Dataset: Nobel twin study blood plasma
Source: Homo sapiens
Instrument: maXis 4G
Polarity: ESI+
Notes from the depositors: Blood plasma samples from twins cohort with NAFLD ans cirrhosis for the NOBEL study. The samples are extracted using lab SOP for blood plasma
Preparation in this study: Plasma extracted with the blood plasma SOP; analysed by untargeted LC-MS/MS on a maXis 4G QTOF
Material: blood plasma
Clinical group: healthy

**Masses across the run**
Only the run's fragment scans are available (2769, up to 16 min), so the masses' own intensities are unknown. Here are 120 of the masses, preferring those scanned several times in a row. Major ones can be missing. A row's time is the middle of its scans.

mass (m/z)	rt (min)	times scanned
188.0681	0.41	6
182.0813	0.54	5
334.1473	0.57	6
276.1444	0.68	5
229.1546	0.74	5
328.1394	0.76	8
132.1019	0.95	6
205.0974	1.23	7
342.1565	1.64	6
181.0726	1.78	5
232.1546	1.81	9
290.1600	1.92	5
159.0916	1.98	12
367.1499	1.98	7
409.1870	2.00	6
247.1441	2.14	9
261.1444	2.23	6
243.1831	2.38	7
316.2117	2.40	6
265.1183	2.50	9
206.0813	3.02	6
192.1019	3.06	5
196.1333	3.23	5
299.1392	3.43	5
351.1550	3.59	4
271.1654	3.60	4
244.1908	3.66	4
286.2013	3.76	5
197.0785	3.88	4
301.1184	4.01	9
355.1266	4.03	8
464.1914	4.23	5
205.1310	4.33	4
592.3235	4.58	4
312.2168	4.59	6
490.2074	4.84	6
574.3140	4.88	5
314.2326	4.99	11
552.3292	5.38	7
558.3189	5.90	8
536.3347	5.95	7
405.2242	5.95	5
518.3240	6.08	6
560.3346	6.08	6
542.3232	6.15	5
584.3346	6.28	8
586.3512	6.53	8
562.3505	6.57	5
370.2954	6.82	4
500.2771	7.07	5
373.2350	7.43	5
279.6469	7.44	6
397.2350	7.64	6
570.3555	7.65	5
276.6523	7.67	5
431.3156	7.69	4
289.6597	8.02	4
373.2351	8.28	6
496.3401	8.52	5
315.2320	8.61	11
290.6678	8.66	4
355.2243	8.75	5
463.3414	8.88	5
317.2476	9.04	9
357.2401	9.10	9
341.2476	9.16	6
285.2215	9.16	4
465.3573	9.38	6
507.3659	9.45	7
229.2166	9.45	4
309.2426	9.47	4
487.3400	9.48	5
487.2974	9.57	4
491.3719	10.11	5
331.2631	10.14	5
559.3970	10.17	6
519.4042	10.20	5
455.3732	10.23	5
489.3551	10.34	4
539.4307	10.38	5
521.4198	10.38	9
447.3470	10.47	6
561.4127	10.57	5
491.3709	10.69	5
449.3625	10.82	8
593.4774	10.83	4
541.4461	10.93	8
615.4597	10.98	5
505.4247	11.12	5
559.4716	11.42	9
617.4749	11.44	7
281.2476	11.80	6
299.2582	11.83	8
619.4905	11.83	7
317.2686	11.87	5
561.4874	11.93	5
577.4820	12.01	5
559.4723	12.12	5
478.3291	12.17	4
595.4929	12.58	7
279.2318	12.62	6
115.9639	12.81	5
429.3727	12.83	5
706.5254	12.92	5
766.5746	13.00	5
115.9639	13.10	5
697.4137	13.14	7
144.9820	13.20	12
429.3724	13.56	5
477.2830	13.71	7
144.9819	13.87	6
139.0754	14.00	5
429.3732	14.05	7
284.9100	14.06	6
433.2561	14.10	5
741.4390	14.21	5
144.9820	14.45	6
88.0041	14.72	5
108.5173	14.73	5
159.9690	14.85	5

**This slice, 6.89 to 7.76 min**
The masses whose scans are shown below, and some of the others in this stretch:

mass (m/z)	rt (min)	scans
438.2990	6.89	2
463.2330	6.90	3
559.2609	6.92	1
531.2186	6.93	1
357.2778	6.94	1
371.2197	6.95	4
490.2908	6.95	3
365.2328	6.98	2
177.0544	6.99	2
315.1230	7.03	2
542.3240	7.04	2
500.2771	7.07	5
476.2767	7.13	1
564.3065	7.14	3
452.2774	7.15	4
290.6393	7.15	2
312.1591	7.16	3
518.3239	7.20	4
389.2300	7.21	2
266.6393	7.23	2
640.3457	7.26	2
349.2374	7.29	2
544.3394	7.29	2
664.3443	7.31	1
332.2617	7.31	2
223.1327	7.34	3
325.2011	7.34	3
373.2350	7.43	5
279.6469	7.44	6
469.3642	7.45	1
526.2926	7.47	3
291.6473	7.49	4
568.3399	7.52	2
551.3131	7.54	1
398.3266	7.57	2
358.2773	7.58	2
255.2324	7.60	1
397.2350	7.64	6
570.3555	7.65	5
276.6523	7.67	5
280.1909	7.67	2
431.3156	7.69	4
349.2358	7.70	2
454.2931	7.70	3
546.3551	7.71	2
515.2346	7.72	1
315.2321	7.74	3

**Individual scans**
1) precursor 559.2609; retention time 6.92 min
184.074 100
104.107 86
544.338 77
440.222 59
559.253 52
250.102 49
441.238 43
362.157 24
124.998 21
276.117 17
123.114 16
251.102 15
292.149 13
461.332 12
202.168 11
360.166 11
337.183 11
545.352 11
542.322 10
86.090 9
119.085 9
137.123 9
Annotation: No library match. No confident formula. By mass alone: 119.085 C9H11+, 104.107 C5H14NO+. Possible markers: 104.107 (choline).

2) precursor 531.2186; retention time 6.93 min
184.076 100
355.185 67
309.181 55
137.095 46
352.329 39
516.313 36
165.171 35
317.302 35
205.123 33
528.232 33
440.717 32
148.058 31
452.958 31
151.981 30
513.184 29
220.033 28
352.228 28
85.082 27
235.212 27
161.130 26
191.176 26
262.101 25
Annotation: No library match. No confident formula. Neutral losses: C6H8O6 to 355.185.

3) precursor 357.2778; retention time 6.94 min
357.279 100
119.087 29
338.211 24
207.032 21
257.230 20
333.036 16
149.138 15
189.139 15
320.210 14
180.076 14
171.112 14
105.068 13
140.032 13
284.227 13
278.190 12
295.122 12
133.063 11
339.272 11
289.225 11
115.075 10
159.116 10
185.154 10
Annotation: Best ion formula, uncertain: C24H37O2+. A better scan would help confirm this. Much of the strong signal is not assigned to this ion.

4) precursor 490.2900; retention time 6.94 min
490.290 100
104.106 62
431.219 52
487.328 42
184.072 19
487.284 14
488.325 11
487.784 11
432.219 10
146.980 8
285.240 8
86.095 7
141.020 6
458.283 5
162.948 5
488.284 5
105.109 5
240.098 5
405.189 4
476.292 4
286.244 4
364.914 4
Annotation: Best ion formula, uncertain: C22H46NNaO7P+. A better scan would help confirm this.

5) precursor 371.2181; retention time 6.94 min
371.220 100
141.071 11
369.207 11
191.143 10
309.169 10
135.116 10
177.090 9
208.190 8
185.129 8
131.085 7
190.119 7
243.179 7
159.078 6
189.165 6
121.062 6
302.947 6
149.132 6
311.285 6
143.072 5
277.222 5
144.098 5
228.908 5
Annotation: Best ion formula, uncertain: C21H32NaO4+. A better scan would help confirm this.

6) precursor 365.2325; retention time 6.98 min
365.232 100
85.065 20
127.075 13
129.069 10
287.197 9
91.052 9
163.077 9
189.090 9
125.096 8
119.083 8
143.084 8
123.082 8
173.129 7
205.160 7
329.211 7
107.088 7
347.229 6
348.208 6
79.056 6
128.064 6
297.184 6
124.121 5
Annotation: Best ion formula, uncertain: C21H33O5+.

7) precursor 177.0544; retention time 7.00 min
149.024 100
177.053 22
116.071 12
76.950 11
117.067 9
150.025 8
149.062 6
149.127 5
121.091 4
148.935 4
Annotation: C10H9O3+; most likely C10H8O3 as [M+H]+. No structure assigned.
Chance of each structure for C10H8O3 [M+H]+: 46% 6H-1,2-benzodioxocin-3-one, O=C1C=CCc2ccccc2OO1 | 6% 4-methoxy-3-methylidene-1-benzofuran-2-one, C=C1C(=O)Oc2cccc(OC)c21 | 4% 5-hydroxyspiro[1-benzofuran-2,1'-cyclopropane]-3-one, O=C1c2cc(O)ccc2OC12CC2 | 44% none of these
Assigned peaks: 149.024 C8H5O3+ (C2H4 lost) | 177.053 precursor

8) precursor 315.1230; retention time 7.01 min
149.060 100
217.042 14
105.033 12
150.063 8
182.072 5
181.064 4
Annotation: Likely Diethylene glycol dibenzoate, O=C(OCCOCCOC(=O)c1ccccc1)c1ccccc1 (C18H18O5, [M+H]+).
Chance of each structure for C18H18O5 [M+H]+: 83% Diethylene glycol dibenzoate, O=C(OCCOCCOC(=O)c1ccccc1)c1ccccc1 | 17% none of these
Assigned peaks: 105.033 C7H5O+ benzoyl | 149.060 C9H9O2+ (*CCOC(=O)c1ccccc1)

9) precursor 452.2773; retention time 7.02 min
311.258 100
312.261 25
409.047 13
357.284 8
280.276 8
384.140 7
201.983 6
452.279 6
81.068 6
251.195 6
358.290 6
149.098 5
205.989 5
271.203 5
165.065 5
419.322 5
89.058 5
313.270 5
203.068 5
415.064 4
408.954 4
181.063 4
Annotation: [M+H]+ of LPE 16:1, C21H42NO7P (rule-based lipid annotation).
Assigned peaks: 181.063 C6H14O4P+ | 203.068 C5H16O6P+ | 311.258 C19H35O3+ (C2H8NO4P lost) | 452.279 precursor

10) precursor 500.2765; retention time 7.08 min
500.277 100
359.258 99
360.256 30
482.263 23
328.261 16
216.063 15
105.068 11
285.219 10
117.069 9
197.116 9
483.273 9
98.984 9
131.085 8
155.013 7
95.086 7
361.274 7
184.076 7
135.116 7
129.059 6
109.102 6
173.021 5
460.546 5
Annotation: The ion is C25H43NO7P+. Class: Glycerophospholipids.
Assigned peaks: 95.086 C7H11+ | 98.984 H4O4P+ | 117.069 C9H9+ | 131.085 C10H11+ | 135.116 C10H15+ | 173.021 C3H10O6P+ | 184.076 C12H10NO+ | 216.063 C5H15NO6P+ | 359.258 C23H35O3+ (C2H8NO4P lost) | 361.274 C23H37O3+ (C2H6NO4P lost) | 500.277 precursor

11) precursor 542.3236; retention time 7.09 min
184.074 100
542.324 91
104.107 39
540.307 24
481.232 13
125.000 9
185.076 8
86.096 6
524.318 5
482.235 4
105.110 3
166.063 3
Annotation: Probably LPC 20:5, C28H48NO7P, as [M+H]+.
Assigned peaks: 86.096 C5H12N+ | 104.107 C5H14NO+ | 125.000 C2H6O4P+ | 184.074 C5H15NO4P+ | 542.324 precursor

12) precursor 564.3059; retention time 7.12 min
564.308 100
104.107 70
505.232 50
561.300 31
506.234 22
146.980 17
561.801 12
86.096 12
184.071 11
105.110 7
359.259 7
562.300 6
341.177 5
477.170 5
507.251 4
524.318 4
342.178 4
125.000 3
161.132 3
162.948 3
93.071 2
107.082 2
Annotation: A weak lead: LPC 20:5, C28H48NO7P, [M+Na]+.
Assigned peaks: 86.096 C5H12N+ | 104.107 C5H14NO+ | 359.259 C23H35O3+ | 505.232 C25H39NaO7P+ (C3H9N lost) | 564.308 precursor

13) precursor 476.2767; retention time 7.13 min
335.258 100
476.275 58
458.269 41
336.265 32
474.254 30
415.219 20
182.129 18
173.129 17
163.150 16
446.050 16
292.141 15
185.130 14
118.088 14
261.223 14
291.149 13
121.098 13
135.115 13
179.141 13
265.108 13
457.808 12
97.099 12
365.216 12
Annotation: LPE 18:3, C23H42NO7P, [M+H]+; lysophosphatidylethanolamine by its class-specific fragments.
Assigned peaks: 335.258 C21H35O3+ (C2H8NO4P lost) | 336.265 C17H39NO3P+ (C6H4O4 lost) | 476.275 precursor

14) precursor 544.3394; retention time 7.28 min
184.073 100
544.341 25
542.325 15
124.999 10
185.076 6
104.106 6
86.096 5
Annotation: [M+H]+ of LPC 20:4, C28H50NO7P (rule-based lipid annotation).
Assigned peaks: 86.096 C5H12N+ | 104.106 C5H14NO+ | 124.999 C2H6O4P+ | 184.073 C5H15NO4P+ | 544.341 precursor

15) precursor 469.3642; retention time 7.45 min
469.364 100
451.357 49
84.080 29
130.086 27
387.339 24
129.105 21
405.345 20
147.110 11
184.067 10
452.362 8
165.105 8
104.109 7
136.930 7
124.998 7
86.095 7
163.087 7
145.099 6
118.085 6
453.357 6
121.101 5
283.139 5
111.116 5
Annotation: Best ion formula, uncertain: C26H49N2O5+.

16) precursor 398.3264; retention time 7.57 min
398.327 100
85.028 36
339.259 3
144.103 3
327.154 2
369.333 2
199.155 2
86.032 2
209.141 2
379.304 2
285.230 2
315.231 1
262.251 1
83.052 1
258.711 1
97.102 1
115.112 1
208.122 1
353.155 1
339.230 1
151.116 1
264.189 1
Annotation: The ion is C23H44NO4+. Class: Fatty Acyls.
Assigned peaks: 85.028 C4H5O2+ | 398.327 precursor

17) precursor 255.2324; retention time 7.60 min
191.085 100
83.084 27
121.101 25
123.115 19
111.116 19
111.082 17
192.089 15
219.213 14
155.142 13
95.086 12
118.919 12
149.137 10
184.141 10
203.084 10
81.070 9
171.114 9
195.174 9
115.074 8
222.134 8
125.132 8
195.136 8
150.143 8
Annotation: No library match. No confident formula. By mass alone: 125.132 C9H17+, 111.116 C8H15+, 95.086 C7H11+, 81.070 C6H9+.

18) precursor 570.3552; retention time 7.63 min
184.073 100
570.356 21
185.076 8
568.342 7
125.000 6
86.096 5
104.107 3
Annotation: lysophosphatidylcholine; LPC 22:5; C30H52NO7P; [M+H]+.
Assigned peaks: 86.096 C5H12N+ | 125.000 C2H6O4P+ | 184.073 C5H15NO4P+ | 570.356 precursor

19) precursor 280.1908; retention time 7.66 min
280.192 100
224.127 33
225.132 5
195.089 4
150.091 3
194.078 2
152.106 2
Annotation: C16H26NO3+; most likely C16H25NO3 as [M+H]+. No structure assigned.
Assigned peaks: 150.091 C9H12NO+ (C7H14O2 lost) | 152.106 C9H14NO+ (C7H12O2 lost) | 195.089 C10H13NO3+• | 224.127 C12H18NO3+ (C4H8 lost) | 280.192 precursor

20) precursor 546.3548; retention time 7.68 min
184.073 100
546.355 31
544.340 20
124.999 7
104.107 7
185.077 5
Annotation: Fragments are those of a lysophosphatidylcholine. Mass fits LPC 20:3, C28H52NO7P, as [M+H]+.
Assigned peaks: 104.107 C5H14NO+ | 124.999 C2H6O4P+ | 184.073 C5H15NO4P+ | 546.355 precursor

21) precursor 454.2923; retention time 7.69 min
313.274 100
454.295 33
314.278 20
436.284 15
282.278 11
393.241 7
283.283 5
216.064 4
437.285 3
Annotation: Lipid: LPE 16:0 (C21H44NO7P, [M+H]+).
Assigned peaks: 282.278 C18H36NO+ (C3H9O6P lost) | 313.274 C19H37O3+ (C2H8NO4P lost) | 454.295 precursor

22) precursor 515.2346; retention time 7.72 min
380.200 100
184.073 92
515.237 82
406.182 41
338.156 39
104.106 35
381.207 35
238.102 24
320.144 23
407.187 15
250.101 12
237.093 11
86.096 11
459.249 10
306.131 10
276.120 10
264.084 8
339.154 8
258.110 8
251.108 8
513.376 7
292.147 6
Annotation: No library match. No confident formula. By mass alone: 86.096 C5H12N+.

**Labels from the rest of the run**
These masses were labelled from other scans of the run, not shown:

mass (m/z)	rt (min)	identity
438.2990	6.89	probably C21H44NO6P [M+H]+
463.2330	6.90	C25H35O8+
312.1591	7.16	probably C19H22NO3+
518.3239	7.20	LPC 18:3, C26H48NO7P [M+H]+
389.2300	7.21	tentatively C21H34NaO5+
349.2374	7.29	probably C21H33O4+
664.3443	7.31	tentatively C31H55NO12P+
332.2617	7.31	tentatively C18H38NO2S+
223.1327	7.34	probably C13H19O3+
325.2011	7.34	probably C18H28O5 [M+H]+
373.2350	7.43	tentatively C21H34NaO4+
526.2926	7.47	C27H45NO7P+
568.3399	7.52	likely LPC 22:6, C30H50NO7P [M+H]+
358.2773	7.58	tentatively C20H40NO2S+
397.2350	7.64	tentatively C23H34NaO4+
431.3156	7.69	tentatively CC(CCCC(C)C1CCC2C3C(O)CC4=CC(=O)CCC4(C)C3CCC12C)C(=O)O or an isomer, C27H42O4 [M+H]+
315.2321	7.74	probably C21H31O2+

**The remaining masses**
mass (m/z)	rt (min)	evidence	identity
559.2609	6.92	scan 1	unlabelled
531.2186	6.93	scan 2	unlabelled
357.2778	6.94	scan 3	tentatively C24H37O2+ (the spectrum may be mixed)
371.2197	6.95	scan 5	tentatively C21H32NaO4+
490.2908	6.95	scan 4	tentatively C22H46NNaO7P+
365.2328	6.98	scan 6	tentatively C21H33O5+
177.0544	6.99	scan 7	probably C10H8O3 [M+H]+
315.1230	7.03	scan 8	likely Diethylene glycol dibenzoate, C18H18O5 [M+H]+, usually a lab contaminant
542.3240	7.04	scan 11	likely LPC 20:5, C28H48NO7P [M+H]+
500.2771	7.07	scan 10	C25H43NO7P+
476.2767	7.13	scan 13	LPE 18:3, C23H42NO7P [M+H]+
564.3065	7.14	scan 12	tentatively LPC 20:5, C28H48NO7P [M+Na]+
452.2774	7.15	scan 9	LPE 16:1, C21H42NO7P [M+H]+
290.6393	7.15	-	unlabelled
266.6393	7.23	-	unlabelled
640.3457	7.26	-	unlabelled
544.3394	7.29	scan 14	LPC 20:4, C28H50NO7P [M+H]+
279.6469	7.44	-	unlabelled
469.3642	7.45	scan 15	tentatively C26H49N2O5+
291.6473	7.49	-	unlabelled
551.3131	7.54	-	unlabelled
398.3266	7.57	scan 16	C23H44NO4+
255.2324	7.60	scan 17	unlabelled
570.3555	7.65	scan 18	LPC 22:5, C30H52NO7P [M+H]+
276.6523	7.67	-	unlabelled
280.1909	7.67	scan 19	probably C16H25NO3 [M+H]+
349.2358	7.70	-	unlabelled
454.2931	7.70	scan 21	LPE 16:0, C21H44NO7P [M+H]+
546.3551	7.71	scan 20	LPC 20:3, C28H52NO7P [M+H]+
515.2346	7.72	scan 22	unlabelled